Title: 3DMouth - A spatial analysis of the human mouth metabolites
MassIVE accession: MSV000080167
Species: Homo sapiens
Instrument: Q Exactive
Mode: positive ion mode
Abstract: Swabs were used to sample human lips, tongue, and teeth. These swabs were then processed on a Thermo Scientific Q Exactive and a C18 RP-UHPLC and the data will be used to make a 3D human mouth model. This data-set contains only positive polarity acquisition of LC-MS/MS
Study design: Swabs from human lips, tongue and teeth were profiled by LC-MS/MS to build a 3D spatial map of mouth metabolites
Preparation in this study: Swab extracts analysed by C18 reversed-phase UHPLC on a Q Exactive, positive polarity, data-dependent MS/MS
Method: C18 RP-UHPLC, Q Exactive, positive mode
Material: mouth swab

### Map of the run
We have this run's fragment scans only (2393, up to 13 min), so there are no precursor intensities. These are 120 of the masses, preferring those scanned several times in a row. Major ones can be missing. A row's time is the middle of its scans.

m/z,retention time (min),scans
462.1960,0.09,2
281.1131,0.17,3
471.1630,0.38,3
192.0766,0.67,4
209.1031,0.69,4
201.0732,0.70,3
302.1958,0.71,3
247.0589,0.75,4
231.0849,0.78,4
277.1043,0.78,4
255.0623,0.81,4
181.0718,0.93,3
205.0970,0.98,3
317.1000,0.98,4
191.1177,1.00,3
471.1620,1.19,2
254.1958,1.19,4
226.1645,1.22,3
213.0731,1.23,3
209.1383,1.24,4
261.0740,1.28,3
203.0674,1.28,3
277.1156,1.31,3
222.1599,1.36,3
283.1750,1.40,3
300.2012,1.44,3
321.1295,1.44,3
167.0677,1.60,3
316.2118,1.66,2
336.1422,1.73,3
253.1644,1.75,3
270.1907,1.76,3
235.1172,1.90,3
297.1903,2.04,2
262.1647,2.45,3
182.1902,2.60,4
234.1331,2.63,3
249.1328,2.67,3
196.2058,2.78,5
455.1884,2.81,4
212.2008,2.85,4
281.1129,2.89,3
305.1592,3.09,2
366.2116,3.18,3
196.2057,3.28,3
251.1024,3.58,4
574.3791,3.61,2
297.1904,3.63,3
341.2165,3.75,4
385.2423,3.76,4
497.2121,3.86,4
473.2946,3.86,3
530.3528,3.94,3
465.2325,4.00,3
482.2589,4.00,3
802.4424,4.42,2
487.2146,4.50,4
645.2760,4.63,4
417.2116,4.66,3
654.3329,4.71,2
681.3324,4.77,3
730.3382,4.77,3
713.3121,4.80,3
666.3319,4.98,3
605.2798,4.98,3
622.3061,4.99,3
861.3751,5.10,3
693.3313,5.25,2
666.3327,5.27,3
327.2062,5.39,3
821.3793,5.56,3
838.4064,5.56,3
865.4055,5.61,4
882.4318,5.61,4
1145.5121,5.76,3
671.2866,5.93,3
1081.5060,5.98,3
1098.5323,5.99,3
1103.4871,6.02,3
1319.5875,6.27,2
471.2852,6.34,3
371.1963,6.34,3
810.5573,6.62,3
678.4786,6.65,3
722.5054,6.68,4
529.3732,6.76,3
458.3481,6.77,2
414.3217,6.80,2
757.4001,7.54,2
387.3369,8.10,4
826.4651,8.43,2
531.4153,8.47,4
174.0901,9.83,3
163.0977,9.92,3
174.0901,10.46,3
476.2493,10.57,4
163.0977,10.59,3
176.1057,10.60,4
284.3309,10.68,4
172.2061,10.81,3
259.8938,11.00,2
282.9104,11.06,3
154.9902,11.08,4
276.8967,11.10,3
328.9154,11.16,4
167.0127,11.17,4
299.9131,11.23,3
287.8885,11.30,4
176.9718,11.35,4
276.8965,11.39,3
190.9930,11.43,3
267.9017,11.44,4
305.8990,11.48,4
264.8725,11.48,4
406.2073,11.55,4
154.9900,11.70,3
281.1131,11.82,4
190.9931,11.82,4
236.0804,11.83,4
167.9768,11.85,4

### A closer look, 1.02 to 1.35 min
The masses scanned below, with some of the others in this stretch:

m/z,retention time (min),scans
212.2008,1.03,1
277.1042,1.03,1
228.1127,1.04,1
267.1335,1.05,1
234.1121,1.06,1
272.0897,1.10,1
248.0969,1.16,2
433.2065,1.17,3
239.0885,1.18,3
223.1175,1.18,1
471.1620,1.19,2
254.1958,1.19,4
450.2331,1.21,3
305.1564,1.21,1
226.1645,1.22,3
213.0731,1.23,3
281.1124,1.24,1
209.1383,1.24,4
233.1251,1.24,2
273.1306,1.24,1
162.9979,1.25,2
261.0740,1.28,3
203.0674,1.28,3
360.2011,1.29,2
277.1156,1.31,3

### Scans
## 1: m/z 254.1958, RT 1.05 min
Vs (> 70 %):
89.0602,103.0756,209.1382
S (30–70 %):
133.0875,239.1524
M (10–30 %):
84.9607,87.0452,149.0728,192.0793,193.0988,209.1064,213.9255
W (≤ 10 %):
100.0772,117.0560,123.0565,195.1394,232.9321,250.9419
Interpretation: Best ion formula, uncertain: C11H28NO5+. Confidence 0.64.
Annotated peaks:
  87.0452 = C4H7O2+
  89.0602 = C4H9O2+
  103.0756 = C5H11O2+
  117.0560 = C5H9O3+
  133.0875 = C6H13O3+
  209.1382 = C9H21O5+ (loss of C2H7N)

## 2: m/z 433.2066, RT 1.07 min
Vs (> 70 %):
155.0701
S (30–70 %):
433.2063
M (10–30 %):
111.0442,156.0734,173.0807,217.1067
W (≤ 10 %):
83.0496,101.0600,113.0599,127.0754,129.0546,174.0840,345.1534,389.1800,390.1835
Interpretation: Tentatively 1,4,7,14,17,20-hexaoxacyclohexacosane-8,13,21,26-tetrone, O=C1CCCCC(=O)OCCOCCOC(=O)CCCCC(=O)OCCOCCO1 (C20H32O10, [M+H]+). Confidence 0.67. Class: Carboxylic acids and derivatives.
Annotated peaks:
  83.0496 = C5H7O+
  111.0442 = C6H7O2+
  127.0754 = C7H11O2+
  129.0546 = C6H9O3+
  217.1067 = C10H17O5+
  389.1800 = C18H29O9+ (loss of C2H4O)
  433.2063 = precursor
Candidates for C20H32O10 [M+H]+, with the chance of each:
  1,4,7,14,17,20-hexaoxacyclohexacosane-8,13,21,26-tetrone, O=C1CCCCC(=O)OCCOCCOC(=O)CCCCC(=O)OCCOCCO1 0.67
  not listed 0.33

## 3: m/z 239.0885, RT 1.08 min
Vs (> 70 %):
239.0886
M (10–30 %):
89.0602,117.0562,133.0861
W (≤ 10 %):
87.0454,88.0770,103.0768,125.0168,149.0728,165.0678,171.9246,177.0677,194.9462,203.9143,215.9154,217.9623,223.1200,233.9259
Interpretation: [M+Na]+ of C10H16O5; a weak lead is Lactone G (AA-DEG), O=C1CCCCC(=O)OCCOCCO1 or something close to it. Another ion of the same compound would help confirm this. Confidence 0.66.
Annotated peaks:
  87.0454 = C4H7O2+
  89.0602 = C4H9O2+
  103.0768 = C5H11O2+
  117.0562 = C5H9O3+
  133.0861 = C6H13O3+
  239.0886 = precursor

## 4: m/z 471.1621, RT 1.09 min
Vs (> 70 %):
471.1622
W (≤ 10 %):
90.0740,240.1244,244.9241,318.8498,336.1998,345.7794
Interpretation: Best ion formula, uncertain: C20H32KO10+. Another ion of the same compound would help confirm this.

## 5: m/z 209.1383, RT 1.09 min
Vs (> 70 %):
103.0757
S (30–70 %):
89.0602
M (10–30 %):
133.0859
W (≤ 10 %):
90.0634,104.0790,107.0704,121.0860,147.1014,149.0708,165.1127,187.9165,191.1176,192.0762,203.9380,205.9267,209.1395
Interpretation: [M+H]+ of C9H20O5, probably COCCOCCOCCOCCO. Confidence 0.74. Class: Organooxygen compounds.
Annotated peaks:
  89.0602 = C4H9O2+
  103.0757 = C5H11O2+ (piece *CCOCCOC)
  133.0859 = C6H13O3+ (loss of C3H8O2)
  147.1014 = C7H15O3+ (piece *CCOCCOCCOC)
  209.1395 = precursor
Candidates for C9H20O5 [M+H]+, with the chance of each:
  COCCOCCOCCOCCO 0.74
  not listed 0.26

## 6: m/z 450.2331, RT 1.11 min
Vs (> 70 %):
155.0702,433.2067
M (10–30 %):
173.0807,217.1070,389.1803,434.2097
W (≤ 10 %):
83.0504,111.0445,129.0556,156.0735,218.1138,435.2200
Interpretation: [M+NH4]+ of C20H32O10, probably 1,4,7,14,17,20-hexaoxacyclohexacosane-8,13,21,26-tetrone, O=C1CCCCC(=O)OCCOCCOC(=O)CCCCC(=O)OCCOCCO1. Confidence 0.74.
Annotated peaks:
  111.0445 = C6H7O2+
  217.1070 = C10H17O5+
  389.1803 = C18H29O9+ (loss of C2H7NO)
  433.2067 = C20H33O10+ (loss of NH3)
Candidates for C20H32O10 [M+NH4]+, with the chance of each:
  1,4,7,14,17,20-hexaoxacyclohexacosane-8,13,21,26-tetrone, O=C1CCCCC(=O)OCCOCCOC(=O)CCCCC(=O)OCCOCCO1 0.74
  not listed 0.26

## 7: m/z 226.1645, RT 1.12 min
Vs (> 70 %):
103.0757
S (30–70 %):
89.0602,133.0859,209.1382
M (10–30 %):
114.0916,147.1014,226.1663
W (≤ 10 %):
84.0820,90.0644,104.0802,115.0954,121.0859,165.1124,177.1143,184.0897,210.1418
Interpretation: Appears at about the same time as scan 5, and the two masses fit one molecule, C9H20O5, as [M+H]+ there and [M+NH4]+ here. [M+NH4]+ of C9H20O5, probably COCCOCCOCCOCCO. Confidence 0.81. Class: Organooxygen compounds.
Annotated peaks:
  89.0602 = C4H9O2+
  103.0757 = C5H11O2+ (piece *CCOCCOC)
  121.0859 = C5H13O3+
  133.0859 = C6H13O3+
  147.1014 = C7H15O3+ (piece *CCOCCOCCOC)
  165.1124 = C7H17O4+ (loss of C2H7NO)
  209.1382 = C9H21O5+ (loss of NH3)
  226.1663 = precursor
Candidates for C9H20O5 [M+NH4]+, with the chance of each:
  COCCOCCOCCOCCO 0.81
  not listed 0.19

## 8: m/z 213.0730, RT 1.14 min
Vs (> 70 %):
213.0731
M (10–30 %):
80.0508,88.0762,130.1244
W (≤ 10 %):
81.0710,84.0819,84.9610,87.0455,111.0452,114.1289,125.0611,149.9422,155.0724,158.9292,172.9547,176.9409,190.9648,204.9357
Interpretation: Fragments with one fitting formula: 87.0455 C4H7O2+, 81.0710 C6H9+, 80.0508 C5H6N+.

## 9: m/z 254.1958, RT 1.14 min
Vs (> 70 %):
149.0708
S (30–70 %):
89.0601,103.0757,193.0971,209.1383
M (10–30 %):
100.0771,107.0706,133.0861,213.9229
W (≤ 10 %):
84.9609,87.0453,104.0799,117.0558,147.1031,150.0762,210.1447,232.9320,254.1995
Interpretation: Likely formula C11H24O5 ([M+NH4]+, ion C11H28NO5+). A better scan would help confirm this. Confidence 0.73.
Annotated peaks:
  89.0601 = C4H9O2+
  103.0757 = C5H11O2+
  107.0706 = C4H11O3+
  117.0558 = C5H9O3+
  133.0861 = C6H13O3+
  209.1383 = C9H21O5+ (loss of C2H7N)
  254.1995 = precursor

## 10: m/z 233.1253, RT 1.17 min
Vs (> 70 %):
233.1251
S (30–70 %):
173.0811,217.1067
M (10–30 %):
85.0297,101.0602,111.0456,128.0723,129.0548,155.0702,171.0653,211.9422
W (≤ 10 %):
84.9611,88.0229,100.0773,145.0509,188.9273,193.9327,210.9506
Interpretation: Fragments with one fitting formula: 85.0297 C4H5O2+.

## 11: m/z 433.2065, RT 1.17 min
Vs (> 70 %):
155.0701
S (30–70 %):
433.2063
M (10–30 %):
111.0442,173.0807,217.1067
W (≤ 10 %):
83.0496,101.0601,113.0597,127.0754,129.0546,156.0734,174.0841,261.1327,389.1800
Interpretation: Tentatively 1,4,7,14,17,20-hexaoxacyclohexacosane-8,13,21,26-tetrone, O=C1CCCCC(=O)OCCOCCOC(=O)CCCCC(=O)OCCOCCO1 (C20H32O10, [M+H]+). Confidence 0.67.
Annotated peaks:
  83.0496 = C5H7O+
  111.0442 = C6H7O2+
  127.0754 = C7H11O2+
  129.0546 = C6H9O3+
  217.1067 = C10H17O5+
  389.1800 = C18H29O9+ (loss of C2H4O)
  433.2063 = precursor
Candidates for C20H32O10 [M+H]+, with the chance of each:
  1,4,7,14,17,20-hexaoxacyclohexacosane-8,13,21,26-tetrone, O=C1CCCCC(=O)OCCOCCOC(=O)CCCCC(=O)OCCOCCO1 0.67
  not listed 0.33

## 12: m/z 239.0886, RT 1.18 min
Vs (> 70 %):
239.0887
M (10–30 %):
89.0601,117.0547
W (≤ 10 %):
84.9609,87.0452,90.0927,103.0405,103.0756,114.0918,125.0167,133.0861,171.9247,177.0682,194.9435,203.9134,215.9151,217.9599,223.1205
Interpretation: Tentatively Lactone G (AA-DEG), O=C1CCCCC(=O)OCCOCCO1 (C10H16O5, [M+Na]+). Another ion of the same compound would help confirm this. Confidence 0.58.
Annotated peaks:
  87.0452 = C4H7O2+
  89.0601 = C4H9O2+
  103.0405 = C4H7O3+
  103.0756 = C5H11O2+
  117.0547 = C5H9O3+
  133.0861 = C6H13O3+
  239.0887 = precursor

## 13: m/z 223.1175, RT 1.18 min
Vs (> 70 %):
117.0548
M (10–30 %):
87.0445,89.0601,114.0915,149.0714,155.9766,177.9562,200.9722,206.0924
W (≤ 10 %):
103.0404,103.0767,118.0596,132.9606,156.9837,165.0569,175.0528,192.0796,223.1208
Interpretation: Likely formula C9H18O6 ([M+H]+, ion C9H19O6+). Confidence 0.82.
Annotated peaks:
  87.0445 = C4H7O2+
  89.0601 = C4H9O2+
  103.0404 = C4H7O3+
  103.0767 = C5H11O2+
  117.0548 = C5H9O3+
Candidates for C9H18O6 [M+H]+, with the chance of each:
  2-[2-(2-hydroxyethoxy)ethoxy]ethyl 2-methoxyacetate, COCC(=O)OCCOCCOCCO 0.10
  methyl 2-[2-[2-(2-hydroxyethoxy)ethoxy]ethoxy]acetate, COC(=O)COCCOCCOCCO 0.04
  not listed 0.86

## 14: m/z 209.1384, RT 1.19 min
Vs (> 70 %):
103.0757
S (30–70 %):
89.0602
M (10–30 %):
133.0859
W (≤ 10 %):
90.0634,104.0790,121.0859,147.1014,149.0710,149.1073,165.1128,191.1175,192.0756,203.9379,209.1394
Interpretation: [M+H]+ of C9H20O5, probably COCCOCCOCCOCCO. Confidence 0.74.
Annotated peaks:
  89.0602 = C4H9O2+
  103.0757 = C5H11O2+ (piece *CCOCCOC)
  133.0859 = C6H13O3+ (loss of C3H8O2)
  147.1014 = C7H15O3+ (piece *CCOCCOCCOC)
  209.1394 = precursor
Candidates for C9H20O5 [M+H]+, with the chance of each:
  COCCOCCOCCOCCO 0.74
  not listed 0.26

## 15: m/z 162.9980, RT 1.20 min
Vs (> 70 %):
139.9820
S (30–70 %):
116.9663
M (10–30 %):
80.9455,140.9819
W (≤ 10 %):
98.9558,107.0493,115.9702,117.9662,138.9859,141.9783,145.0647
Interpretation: Reads as inorganic or metal-containing ion. Confidence 0.80.

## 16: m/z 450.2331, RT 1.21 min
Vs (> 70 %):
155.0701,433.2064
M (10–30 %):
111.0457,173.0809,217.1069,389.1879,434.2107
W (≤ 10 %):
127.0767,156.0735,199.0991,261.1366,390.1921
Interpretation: [M+NH4]+ of C20H32O10, probably 1,4,7,14,17,20-hexaoxacyclohexacosane-8,13,21,26-tetrone, O=C1CCCCC(=O)OCCOCCOC(=O)CCCCC(=O)OCCOCCO1. Confidence 0.73.
Annotated peaks:
  111.0457 = C6H7O2+
  217.1069 = C10H17O5+
  433.2064 = C20H33O10+ (loss of NH3)
Candidates for C20H32O10 [M+NH4]+, with the chance of each:
  1,4,7,14,17,20-hexaoxacyclohexacosane-8,13,21,26-tetrone, O=C1CCCCC(=O)OCCOCCOC(=O)CCCCC(=O)OCCOCCO1 0.73
  not listed 0.27

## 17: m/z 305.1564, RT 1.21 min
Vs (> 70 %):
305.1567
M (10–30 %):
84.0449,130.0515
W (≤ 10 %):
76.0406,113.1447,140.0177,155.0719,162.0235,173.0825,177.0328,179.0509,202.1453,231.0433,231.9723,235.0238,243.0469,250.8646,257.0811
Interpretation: Best ion formula, uncertain: C12H26NaO7+. A better scan would help confirm this.

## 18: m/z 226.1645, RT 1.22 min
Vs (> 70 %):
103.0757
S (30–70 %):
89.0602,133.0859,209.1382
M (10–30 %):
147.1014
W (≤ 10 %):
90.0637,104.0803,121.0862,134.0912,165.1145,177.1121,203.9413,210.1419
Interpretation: Comes out with scan 5, and the two masses fit one molecule, C9H20O5, as [M+H]+ there and [M+NH4]+ here. [M+NH4]+ of C9H20O5, probably COCCOCCOCCOCCO. Confidence 0.81.
Annotated peaks:
  89.0602 = C4H9O2+
  103.0757 = C5H11O2+ (piece *CCOCCOC)
  121.0862 = C5H13O3+
  133.0859 = C6H13O3+
  147.1014 = C7H15O3+ (piece *CCOCCOCCOC)
  177.1121 = C8H17O4+
  209.1382 = C9H21O5+ (loss of NH3)
Candidates for C9H20O5 [M+NH4]+, with the chance of each:
  COCCOCCOCCOCCO 0.81
  not listed 0.19

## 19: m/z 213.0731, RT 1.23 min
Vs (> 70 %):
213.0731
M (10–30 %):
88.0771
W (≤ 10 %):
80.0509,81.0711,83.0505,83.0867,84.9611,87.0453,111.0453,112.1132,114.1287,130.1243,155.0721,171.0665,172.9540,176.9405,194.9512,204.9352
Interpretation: Fragments with one fitting formula: 88.0771 C4H10NO+, 87.0453 C4H7O2+, 83.0867 C6H11+, 81.0711 C6H9+, 80.0509 C5H6N+.

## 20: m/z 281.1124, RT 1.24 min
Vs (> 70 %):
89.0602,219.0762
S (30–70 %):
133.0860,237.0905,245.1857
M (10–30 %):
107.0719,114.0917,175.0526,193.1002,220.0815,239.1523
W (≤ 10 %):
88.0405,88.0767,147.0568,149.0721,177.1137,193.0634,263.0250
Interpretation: Best ion formula, uncertain: C13H17N2O5+. A better scan would help confirm this. Confidence 0.69.
Annotated peaks:
  88.0405 = C3H6NO2+
  88.0767 = C4H10NO+
  89.0602 = C4H9O2+
  107.0719 = C4H11O3+
  114.0917 = C6H12NO+
  133.0860 = C6H13O3+
  147.0568 = C8H7N2O+
  149.0721 = C8H9N2O+
  175.0526 = C9H7N2O2+
  193.0634 = C9H9N2O3+ (loss of C4H8O2)
  219.0762 = C11H11N2O3+ (loss of C2H6O2)
Candidates for C13H18N2O6 [M+H-H2O]+, with the chance of each:
  Cc1ccc(NC(=O)OCCO)cc1NC(=O)OCCO 0.16
  not listed 0.84

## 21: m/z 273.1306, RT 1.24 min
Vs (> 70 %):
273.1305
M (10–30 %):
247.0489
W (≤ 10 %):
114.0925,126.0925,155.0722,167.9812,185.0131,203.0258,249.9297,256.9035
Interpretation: Best ion formula, uncertain: C11H22NaO6+. Another ion of the same compound would help confirm this.

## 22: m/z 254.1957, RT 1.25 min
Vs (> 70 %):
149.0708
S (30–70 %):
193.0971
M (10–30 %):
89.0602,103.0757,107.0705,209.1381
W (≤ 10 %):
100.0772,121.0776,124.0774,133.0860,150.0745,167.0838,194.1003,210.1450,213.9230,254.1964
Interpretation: Best ion formula, uncertain: C11H28NO5+. A better scan would help confirm this. Some main peaks are unassigned, so the spectrum may be mixed.

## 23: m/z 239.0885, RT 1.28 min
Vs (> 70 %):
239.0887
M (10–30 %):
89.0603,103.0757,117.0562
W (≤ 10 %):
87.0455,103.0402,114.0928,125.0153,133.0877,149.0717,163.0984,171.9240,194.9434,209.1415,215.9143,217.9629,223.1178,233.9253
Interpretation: [M+Na]+ of C10H16O5, probably Lactone G (AA-DEG), O=C1CCCCC(=O)OCCOCCO1. Another ion of the same compound would help confirm this. Confidence 0.71.
Annotated peaks:
  87.0455 = C4H7O2+
  89.0603 = C4H9O2+
  103.0402 = C4H7O3+
  103.0757 = C5H11O2+
  117.0562 = C5H9O3+
  133.0877 = C6H13O3+
  163.0984 = C7H15O4+ (loss of C3HNaO)
  239.0887 = precursor

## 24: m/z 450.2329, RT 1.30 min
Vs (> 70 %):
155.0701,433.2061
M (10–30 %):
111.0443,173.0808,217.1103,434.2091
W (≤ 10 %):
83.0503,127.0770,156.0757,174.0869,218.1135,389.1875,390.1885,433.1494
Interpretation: [M+NH4]+ of C20H32O10, probably 1,4,7,14,17,20-hexaoxacyclohexacosane-8,13,21,26-tetrone, O=C1CCCCC(=O)OCCOCCOC(=O)CCCCC(=O)OCCOCCO1. Confidence 0.74.
Annotated peaks:
  83.0503 = C5H7O+
  111.0443 = C6H7O2+
  127.0770 = C7H11O2+
  433.2061 = C20H33O10+ (loss of NH3)
Candidates for C20H32O10 [M+NH4]+, with the chance of each:
  1,4,7,14,17,20-hexaoxacyclohexacosane-8,13,21,26-tetrone, O=C1CCCCC(=O)OCCOCCOC(=O)CCCCC(=O)OCCOCCO1 0.74
  not listed 0.26

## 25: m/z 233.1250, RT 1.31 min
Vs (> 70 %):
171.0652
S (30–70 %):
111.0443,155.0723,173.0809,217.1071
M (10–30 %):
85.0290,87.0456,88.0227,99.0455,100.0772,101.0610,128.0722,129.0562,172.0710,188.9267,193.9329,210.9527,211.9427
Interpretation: Fragments with one fitting formula: 87.0456 C4H7O2+.

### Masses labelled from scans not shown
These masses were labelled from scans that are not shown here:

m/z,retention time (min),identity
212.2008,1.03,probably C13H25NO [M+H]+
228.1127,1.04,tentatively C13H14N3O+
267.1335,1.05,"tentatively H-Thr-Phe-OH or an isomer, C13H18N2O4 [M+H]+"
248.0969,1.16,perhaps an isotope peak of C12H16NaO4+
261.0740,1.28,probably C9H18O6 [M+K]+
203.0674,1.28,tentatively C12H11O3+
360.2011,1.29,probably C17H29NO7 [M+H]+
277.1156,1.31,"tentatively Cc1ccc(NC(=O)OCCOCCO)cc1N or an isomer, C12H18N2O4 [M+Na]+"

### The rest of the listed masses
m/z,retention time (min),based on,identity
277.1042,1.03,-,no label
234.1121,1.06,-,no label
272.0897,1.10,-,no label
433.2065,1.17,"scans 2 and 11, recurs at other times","tentatively 1,4,7,14,17,20-hexaoxacyclohexacosane-8,13,21,26-tetrone, C20H32O10 [M+H]+, usually a lab contaminant (perhaps background, or a peak's tail)"
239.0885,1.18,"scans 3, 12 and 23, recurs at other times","likely Lactone G (AA-DEG), C10H16O5 [M+Na]+, usually a lab contaminant (perhaps background, or a peak's tail)"
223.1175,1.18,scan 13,probably C9H18O6 [M+H]+
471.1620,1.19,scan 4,tentatively C20H32KO10+
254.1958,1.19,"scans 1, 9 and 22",probably C11H24O5 [M+NH4]+
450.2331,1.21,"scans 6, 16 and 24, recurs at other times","likely 1,4,7,14,17,20-hexaoxacyclohexacosane-8,13,21,26-tetrone, C20H32O10 [M+NH4]+, usually a lab contaminant (perhaps background, or a peak's tail)"
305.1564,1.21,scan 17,tentatively C12H26NaO7+
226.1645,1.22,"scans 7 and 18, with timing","probably [M+NH4]+ of the molecule that gives 209.1383 (likely COCCOCCOCCOCCO), usually a lab contaminant"
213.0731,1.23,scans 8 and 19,no label
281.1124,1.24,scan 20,tentatively C13H17N2O5+
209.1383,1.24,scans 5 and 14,"likely COCCOCCOCCOCCO, C9H20O5 [M+H]+, usually a lab contaminant"
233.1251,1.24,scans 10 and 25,no label
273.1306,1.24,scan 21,tentatively C11H22NaO6+
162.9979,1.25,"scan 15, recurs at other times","probably an inorganic or metal-containing ion (perhaps background, or a peak's tail)"

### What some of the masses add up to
- At 1.24 min, 2 masses probably come from one molecule, likely COCCOCCOCCOCCO (C9H20O5), usually a lab contaminant: 209.1383 [M+H]+ and 226.1645 [M+NH4]+.